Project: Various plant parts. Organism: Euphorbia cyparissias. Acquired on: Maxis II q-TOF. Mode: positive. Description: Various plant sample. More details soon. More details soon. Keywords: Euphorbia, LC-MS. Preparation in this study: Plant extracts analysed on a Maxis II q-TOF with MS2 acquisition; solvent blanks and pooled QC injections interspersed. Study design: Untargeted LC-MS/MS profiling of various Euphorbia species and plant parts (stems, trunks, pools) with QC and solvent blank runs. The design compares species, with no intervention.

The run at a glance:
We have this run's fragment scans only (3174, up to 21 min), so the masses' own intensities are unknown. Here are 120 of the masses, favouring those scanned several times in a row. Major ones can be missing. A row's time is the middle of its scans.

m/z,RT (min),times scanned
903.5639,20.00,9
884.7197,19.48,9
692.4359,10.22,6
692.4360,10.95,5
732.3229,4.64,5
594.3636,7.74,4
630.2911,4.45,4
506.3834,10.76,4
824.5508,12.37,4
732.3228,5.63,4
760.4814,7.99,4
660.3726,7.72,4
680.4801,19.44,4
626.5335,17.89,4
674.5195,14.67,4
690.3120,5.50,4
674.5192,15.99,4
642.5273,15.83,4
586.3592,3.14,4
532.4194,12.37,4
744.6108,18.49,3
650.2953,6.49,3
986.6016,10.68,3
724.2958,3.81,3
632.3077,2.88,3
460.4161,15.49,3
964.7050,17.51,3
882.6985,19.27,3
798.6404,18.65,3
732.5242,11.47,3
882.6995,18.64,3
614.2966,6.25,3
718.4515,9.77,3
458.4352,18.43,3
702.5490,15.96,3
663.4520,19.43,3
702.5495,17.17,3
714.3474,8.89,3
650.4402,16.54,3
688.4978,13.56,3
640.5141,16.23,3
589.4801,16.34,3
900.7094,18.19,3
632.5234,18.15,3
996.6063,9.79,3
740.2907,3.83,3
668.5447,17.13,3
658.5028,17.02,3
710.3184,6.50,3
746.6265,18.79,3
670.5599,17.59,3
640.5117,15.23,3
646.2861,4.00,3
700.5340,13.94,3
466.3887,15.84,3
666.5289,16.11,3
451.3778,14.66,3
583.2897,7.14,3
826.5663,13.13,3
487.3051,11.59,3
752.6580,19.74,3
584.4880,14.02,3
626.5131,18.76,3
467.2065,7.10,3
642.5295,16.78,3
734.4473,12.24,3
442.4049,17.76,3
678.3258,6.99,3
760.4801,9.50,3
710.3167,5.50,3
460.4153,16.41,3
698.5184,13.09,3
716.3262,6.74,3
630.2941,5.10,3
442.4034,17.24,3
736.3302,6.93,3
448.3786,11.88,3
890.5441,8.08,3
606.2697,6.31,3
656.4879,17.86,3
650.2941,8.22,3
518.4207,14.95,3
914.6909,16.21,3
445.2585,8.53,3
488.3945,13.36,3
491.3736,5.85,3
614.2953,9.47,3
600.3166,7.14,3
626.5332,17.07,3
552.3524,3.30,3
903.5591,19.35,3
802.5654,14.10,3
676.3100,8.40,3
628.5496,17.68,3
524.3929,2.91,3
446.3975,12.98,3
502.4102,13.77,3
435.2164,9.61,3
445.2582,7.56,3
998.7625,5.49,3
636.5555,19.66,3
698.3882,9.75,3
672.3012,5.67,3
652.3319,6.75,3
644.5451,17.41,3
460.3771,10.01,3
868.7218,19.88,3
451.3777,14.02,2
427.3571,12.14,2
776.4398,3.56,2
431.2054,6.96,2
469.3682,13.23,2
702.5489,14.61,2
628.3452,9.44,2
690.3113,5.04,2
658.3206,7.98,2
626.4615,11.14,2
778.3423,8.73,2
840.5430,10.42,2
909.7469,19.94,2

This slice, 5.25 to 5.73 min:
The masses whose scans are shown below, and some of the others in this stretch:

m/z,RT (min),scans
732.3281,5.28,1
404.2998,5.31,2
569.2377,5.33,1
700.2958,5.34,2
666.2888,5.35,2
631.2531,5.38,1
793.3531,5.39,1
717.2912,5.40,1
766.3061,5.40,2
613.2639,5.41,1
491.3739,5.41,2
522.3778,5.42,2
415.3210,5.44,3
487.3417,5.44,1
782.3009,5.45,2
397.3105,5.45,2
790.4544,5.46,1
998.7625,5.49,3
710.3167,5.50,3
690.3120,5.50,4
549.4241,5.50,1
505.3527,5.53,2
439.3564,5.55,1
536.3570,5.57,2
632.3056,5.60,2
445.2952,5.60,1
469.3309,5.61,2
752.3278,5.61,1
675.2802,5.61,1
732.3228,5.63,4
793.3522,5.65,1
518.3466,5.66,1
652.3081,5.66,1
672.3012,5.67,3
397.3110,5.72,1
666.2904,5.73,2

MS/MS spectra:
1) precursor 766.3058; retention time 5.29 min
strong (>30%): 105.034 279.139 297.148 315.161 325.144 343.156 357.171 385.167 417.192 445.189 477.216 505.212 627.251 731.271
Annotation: The ion is C40H48NO14+.
Annotated peaks:
  105.034 C7H5O+
  279.139 C19H19O2+
  297.148 C19H21O3+
  325.144 C20H21O4+
  731.271 C40H43O13+ loss of H2O + NH3

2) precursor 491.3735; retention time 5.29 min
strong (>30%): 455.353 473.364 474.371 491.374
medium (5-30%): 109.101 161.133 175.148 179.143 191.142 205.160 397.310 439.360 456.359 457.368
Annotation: Ion formula probably C30H51O5+.
Annotated peaks:
  109.101 C8H13+
  161.133 C12H17+
  175.148 C13H19+
  179.143 C12H19O+
  191.142 C13H19O+
  205.160 C14H21O+
  397.310 C27H41O2+
  455.353 C30H47O3+ loss of 2 H2O
  473.364 C30H49O4+ loss of H2O
  491.374 precursor

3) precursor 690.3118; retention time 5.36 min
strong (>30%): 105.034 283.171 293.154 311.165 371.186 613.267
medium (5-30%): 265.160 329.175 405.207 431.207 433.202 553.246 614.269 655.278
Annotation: C35H48NO13+; most likely C35H44O13 as [M+NH4]+. No structure assigned.
Annotated peaks:
  105.034 C7H5O+
  265.160 C19H21O+
  283.171 C19H23O2+
  293.154 C20H21O2+
  311.165 C20H23O3+
  329.175 C20H25O4+
  553.246 C31H37O9+ loss of C4H11NO4
  613.267 C33H41O11+ loss of C2H7NO2
  655.278 C35H43O12+ loss of H2O + NH3

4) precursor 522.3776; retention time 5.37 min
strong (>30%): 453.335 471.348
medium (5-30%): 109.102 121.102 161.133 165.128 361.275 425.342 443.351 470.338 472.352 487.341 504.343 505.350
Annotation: C30H52NO6+; most likely C30H48O6 as [M+NH4]+. No structure assigned.
Annotated peaks:
  109.102 C8H13+
  161.133 C12H17+
  165.128 C11H17O+
  361.275 C23H37O3+ loss of C7H15NO3
  425.342 C29H45O2+
  443.351 C29H47O3+ loss of CH5NO3
  487.341 C30H47O5+ loss of H2O + NH3
  505.350 C30H49O6+ loss of NH3

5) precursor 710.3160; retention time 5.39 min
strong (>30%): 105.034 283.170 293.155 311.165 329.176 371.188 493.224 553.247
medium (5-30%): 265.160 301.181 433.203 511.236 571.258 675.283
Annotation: The ion is C38H48NO12+.
Annotated peaks:
  105.034 C7H5O+
  265.160 C19H21O+
  283.170 C19H23O2+
  293.155 C20H21O2+
  311.165 C20H23O3+
  511.236 C29H35O8+ loss of C9H13NO4
  553.247 C31H37O9+ loss of C7H11NO3
  571.258 C31H39O10+ loss of C7H9NO2
  675.283 C38H43O11+ loss of H2O + NH3

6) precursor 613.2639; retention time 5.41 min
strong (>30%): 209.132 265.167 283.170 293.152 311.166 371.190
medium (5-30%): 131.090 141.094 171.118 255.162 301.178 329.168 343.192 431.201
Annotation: Ion formula probably C33H41O11+.
Annotated peaks:
  171.118 C13H15+
  209.132 C16H17+
  265.167 C12H25O6+
  283.170 C19H23O2+
  293.152 C20H21O2+
  301.178 C19H25O3+
  371.190 C15H31O10+

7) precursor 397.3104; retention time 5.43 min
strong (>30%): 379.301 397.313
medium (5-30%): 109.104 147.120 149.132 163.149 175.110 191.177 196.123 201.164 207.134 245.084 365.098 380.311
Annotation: Ion formula probably C27H41O2+.
Annotated peaks:
  149.132 C11H17+
  163.149 C12H19+
  175.110 C12H15O+
  191.177 C14H23+
  201.164 C15H21+ loss of C12H20O2
  379.301 C27H39O+ loss of H2O
  397.313 precursor

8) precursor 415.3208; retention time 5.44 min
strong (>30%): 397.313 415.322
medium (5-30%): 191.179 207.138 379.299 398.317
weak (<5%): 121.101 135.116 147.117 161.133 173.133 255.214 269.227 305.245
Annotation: The ion is C27H43O3+.
Annotated peaks:
  135.116 C10H15+
  147.117 C11H15+
  161.133 C12H17+
  173.133 C13H17+
  191.179 C14H23+
  207.138 C13H19O2+
  269.227 C20H29+ loss of C7H14O3
  305.245 C20H33O2+ loss of C7H10O
  379.299 C27H39O+ loss of 2 H2O
  397.313 C27H41O2+ loss of H2O
  415.322 precursor

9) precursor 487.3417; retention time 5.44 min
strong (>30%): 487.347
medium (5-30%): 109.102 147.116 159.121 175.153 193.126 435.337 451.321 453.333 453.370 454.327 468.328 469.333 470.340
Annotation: The ion is C30H47O5+.

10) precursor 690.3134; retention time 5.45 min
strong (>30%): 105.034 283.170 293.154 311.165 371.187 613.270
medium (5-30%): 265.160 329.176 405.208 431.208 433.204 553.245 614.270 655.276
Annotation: The ion is C35H48NO13+.
Annotated peaks:
  105.034 C7H5O+
  265.160 C19H21O+
  283.170 C19H23O2+
  293.154 C20H21O2+
  311.165 C20H23O3+
  553.245 C31H37O9+ loss of C4H11NO4
  655.276 C35H43O12+ loss of H2O + NH3

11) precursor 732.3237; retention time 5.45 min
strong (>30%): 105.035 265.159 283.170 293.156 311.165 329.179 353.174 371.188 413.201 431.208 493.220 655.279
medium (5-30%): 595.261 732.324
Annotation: The ion is C37H50NO14+.
Annotated peaks:
  105.035 C7H5O+
  265.159 C19H21O+
  283.170 C19H23O2+
  311.165 C20H23O3+
  329.179 C13H29O9+
  353.174 C22H25O4+
  413.201 C17H33O11+
  493.220 C29H33O7+
  655.279 C35H43O12+ loss of C2H7NO2
  732.324 precursor

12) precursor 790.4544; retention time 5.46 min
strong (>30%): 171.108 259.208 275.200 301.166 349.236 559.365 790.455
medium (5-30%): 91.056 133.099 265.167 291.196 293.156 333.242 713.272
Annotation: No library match. No confident formula.

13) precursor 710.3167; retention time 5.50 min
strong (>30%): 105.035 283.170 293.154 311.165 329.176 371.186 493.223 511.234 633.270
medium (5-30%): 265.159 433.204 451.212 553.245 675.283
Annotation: C38H48NO12+; most likely C38H44O12 as [M+NH4]+. No structure assigned.
Annotated peaks:
  105.035 C7H5O+
  265.159 C19H21O+
  283.170 C19H23O2+
  293.154 C20H21O2+
  311.165 C20H23O3+
  329.176 C20H25O4+
  511.234 C29H35O8+ loss of C9H13NO4
  553.245 C31H37O9+ loss of C7H11NO3
  633.270 C36H41O10+ loss of C2H7NO2
  675.283 C38H43O11+ loss of H2O + NH3

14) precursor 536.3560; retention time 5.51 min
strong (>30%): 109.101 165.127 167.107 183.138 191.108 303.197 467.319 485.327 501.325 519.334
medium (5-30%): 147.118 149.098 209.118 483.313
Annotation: The ion is C30H50NO7+.
Annotated peaks:
  109.101 C8H13+
  147.118 C11H15+
  165.127 C11H17O+
  167.107 C10H15O2+
  183.138 C11H19O2+
  191.108 C12H15O2+
  209.118 C12H17O3+
  303.197 C19H27O3+
  483.313 C30H43O5+ loss of 2 H2O + NH3
  501.325 C30H45O6+ loss of H2O + NH3
  519.334 C30H47O7+ loss of NH3

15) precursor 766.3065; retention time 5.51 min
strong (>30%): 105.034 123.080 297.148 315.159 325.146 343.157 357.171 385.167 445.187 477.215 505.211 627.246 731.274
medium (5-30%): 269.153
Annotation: The ion is C40H48NO14+.
Annotated peaks:
  105.034 C7H5O+
  123.080 C8H11O+
  269.153 C18H21O2+
  297.148 C19H21O3+
  315.159 C19H23O4+
  505.211 C26H33O10+
  627.246 C33H39O12+ loss of C7H9NO2
  731.274 C40H43O13+ loss of H2O + NH3

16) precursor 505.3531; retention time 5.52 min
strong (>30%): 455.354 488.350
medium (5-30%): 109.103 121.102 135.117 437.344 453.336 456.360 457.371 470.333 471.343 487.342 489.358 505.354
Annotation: Ion formula probably C30H49O6+.

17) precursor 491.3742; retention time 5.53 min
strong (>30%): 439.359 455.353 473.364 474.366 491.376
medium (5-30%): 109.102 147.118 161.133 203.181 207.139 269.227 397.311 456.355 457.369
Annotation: Ion formula probably C30H51O5+.
Annotated peaks:
  109.102 C8H13+
  147.118 C11H15+
  161.133 C12H17+
  203.181 C15H23+
  207.139 C13H19O2+
  269.227 C20H29+
  397.311 C27H41O2+
  455.353 C30H47O3+ loss of 2 H2O
  473.364 C30H49O4+ loss of H2O
  491.376 precursor

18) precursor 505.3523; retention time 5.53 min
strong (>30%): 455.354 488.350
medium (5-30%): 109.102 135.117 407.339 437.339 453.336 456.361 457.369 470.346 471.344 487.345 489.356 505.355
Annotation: Ion formula probably C30H49O6+.

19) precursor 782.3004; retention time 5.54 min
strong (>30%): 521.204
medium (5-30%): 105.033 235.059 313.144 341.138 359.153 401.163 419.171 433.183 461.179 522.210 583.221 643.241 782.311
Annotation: C40H48NO15+; most likely C40H44O15 as [M+NH4]+. No structure assigned.
Annotated peaks:
  105.033 C7H5O+
  235.059 C12H11O5+
  313.144 C19H21O4+
  341.138 C20H21O5+
  359.153 C13H27O11+
  461.179 C24H29O9+
  521.204 C26H33O11+
  583.221 C31H35O11+ loss of C9H13NO4
  643.241 C33H39O13+ loss of C7H9NO2

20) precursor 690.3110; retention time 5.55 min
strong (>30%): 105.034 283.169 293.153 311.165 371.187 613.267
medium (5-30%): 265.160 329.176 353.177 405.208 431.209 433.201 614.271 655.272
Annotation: The ion is C35H48NO13+.
Annotated peaks:
  105.034 C7H5O+
  265.160 C19H21O+
  283.169 C19H23O2+
  293.153 C20H21O2+
  311.165 C20H23O3+
  329.176 C20H25O4+
  433.201 C27H29O5+
  613.267 C33H41O11+ loss of C2H7NO2
  655.272 C35H43O12+ loss of H2O + NH3

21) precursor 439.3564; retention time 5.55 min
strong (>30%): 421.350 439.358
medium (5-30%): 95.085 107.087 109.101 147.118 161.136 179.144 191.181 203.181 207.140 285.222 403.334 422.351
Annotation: The ion is C30H47O2+.
Annotated peaks:
  95.085 C7H11+
  107.087 C8H11+
  109.101 C8H13+
  147.118 C11H15+
  179.144 C12H19O+
  191.181 C14H23+
  203.181 C15H23+
  285.222 C20H29O+ loss of C10H18O
  403.334 C30H43+ loss of 2 H2O
  421.350 C30H45O+ loss of H2O
  439.358 precursor

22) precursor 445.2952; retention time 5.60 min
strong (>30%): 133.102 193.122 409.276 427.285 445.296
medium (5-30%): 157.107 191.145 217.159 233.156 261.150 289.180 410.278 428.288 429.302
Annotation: Ion formula probably C27H41O5+.
Annotated peaks:
  193.122 C12H17O2+
  217.159 C15H21O+
  233.156 C15H21O2+
  261.150 C16H21O3+ loss of C11H20O2
  289.180 C18H25O3+ loss of C9H16O2
  409.276 C27H37O3+ loss of 2 H2O
  427.285 C27H39O4+ loss of H2O
  445.296 precursor

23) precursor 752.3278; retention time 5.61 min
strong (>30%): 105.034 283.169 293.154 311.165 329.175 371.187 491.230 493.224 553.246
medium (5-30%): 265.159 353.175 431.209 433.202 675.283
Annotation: C40H50NO13+; most likely C40H46O13 as [M+NH4]+. No structure assigned.
Annotated peaks:
  105.034 C7H5O+
  265.159 C19H21O+
  283.169 C19H23O2+
  293.154 C20H21O2+
  311.165 C20H23O3+
  329.175 C20H25O4+
  353.175 C22H25O4+
  491.230 C26H35O9+
  553.246 C31H37O9+ loss of C9H13NO4
  675.283 C38H43O11+ loss of C2H7NO2

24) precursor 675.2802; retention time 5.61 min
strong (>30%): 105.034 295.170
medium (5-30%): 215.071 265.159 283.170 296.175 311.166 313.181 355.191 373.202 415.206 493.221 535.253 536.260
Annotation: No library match. Ranked ion formulas (unconfirmed): C38H43O11+ 0.14; C31H47O16+ 0.10.

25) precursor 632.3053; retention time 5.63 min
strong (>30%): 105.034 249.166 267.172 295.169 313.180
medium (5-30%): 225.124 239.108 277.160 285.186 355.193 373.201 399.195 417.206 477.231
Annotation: C33H46NO11+; most likely C33H42O11 as [M+NH4]+. No structure assigned.
Annotated peaks:
  105.034 C7H5O+
  239.108 C16H15O2+
  249.166 C19H21+
  267.172 C19H23O+
  277.160 C20H21O+
  285.186 C19H25O2+
  295.169 C20H23O2+
  313.180 C20H25O3+
  373.201 C22H29O5+
  477.231 C22H37O11+ loss of C11H9N

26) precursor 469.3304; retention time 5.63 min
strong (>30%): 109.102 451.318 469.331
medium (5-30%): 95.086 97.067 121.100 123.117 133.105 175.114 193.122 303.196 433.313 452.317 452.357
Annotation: The ion is C30H45O4+.
Annotated peaks:
  95.086 C7H11+
  109.102 C8H13+
  123.117 C9H15+
  193.122 C12H17O2+
  303.196 C19H27O3+ loss of C11H18O
  433.313 C30H41O2+ loss of 2 H2O
  451.318 C30H43O3+ loss of H2O
  469.331 precursor

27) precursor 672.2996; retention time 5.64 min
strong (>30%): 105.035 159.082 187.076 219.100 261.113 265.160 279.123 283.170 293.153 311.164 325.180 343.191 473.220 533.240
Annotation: Tentatively C=C1C(OC(C)=O)C(OC(C)=O)C(=O)C(C)(C)C=CC(C)C(=O)C2(OC(C)=O)CC(C)C(OC(C)=O)C2C1OC(=O)c1ccccc1 or a related isomer (C35H42O12, [M+NH4]+). Class: Prenol lipids.
Annotated peaks:
  105.035 C7H5O+
  159.082 C11H11O+
  187.076 C12H11O2+
  219.100 C13H15O3+
  261.113 C15H17O4+
  265.160 C19H21O+
  279.123 C15H19O5+
  283.170 C19H23O2+
  293.153 C20H21O2+
  311.164 C20H23O3+
  325.180 C21H25O3+
  343.191 C21H27O4+
  473.220 C26H33O8+ loss of C9H13NO4
  533.240 C28H37O10+ loss of C7H9NO2

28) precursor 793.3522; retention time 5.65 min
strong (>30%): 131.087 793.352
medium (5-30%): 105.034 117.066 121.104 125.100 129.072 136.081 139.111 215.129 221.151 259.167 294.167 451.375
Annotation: Ion formula probably C42H53N2O13+. Another ion of the same compound would help confirm this.
Annotated peaks:
  105.034 C7H5O+
  117.066 C4H9N2O2+
  131.087 C10H11+
  139.111 C9H15O+
  215.129 C11H19O4+
  793.352 precursor

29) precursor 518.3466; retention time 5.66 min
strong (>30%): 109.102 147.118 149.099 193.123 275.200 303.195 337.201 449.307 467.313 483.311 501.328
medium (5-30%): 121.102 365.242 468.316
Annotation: C30H48NO6+; most likely C30H44O6 as [M+NH4]+. No structure assigned.
Annotated peaks:
  109.102 C8H13+
  147.118 C11H15+
  193.123 C12H17O2+
  275.200 C18H27O2+
  303.195 C19H27O3+
  337.201 C19H29O5+ loss of C11H19NO
  483.311 C30H43O5+ loss of H2O + NH3

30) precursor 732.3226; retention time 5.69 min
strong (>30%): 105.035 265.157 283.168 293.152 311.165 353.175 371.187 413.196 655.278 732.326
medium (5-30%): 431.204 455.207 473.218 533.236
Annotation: The ion is C37H50NO14+.
Annotated peaks:
  105.035 C7H5O+
  265.157 C19H21O+
  283.168 C19H23O2+
  293.152 C20H21O2+
  311.165 C20H23O3+
  353.175 C22H25O4+
  431.204 C24H31O7+
  533.236 C28H37O10+ loss of C9H13NO4
  655.278 C35H43O12+ loss of C2H7NO2
  732.326 precursor

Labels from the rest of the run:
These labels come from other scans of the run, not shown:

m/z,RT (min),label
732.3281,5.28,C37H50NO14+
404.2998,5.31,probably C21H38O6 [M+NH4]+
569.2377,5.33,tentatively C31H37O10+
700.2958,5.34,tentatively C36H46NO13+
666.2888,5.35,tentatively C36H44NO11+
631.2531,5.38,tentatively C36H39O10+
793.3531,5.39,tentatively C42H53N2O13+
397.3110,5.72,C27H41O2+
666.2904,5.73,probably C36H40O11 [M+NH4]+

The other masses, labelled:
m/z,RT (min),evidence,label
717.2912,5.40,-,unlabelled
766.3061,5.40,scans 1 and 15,C40H48NO14+
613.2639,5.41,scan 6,tentatively C33H41O11+
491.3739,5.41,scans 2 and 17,tentatively C30H51O5+
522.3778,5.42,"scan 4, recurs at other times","probably C30H48O6 [M+NH4]+ (perhaps background, or a peak's tail)"
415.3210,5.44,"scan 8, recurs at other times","C27H43O3+ (perhaps background, or a peak's tail)"
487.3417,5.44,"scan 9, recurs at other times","probably C30H47O5+ (perhaps background, or a peak's tail)"
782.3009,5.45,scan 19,probably C40H44O15 [M+NH4]+
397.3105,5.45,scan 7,tentatively C27H41O2+
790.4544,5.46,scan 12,unlabelled
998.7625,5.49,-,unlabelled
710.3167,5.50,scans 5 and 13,probably C38H44O12 [M+NH4]+
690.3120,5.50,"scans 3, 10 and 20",probably C35H44O13 [M+NH4]+
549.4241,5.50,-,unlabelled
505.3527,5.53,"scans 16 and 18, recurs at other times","tentatively C30H49O6+ (perhaps background, or a peak's tail)"
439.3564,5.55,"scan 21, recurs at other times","C30H47O2+ (perhaps background, or a peak's tail)"
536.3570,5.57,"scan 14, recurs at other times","C30H50NO7+ (perhaps background, or a peak's tail)"
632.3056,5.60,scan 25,probably C33H42O11 [M+NH4]+
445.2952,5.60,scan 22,tentatively C27H41O5+
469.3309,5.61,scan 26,C30H45O4+
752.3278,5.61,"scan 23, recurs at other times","probably C40H46O13 [M+NH4]+ (perhaps background, or a peak's tail)"
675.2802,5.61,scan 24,unlabelled
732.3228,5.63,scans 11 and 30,C37H50NO14+
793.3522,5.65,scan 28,tentatively C42H53N2O13+
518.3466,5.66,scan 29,probably C30H44O6 [M+NH4]+
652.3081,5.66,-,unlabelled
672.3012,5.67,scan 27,"tentatively C=C1C(OC(C)=O)C(OC(C)=O)C(=O)C(C)(C)C=CC(C)C(=O)C2(OC(C)=O)CC(C)C(OC(C)=O)C2C1OC(=O)c1ccccc1 or an isomer, C35H42O12 [M+NH4]+"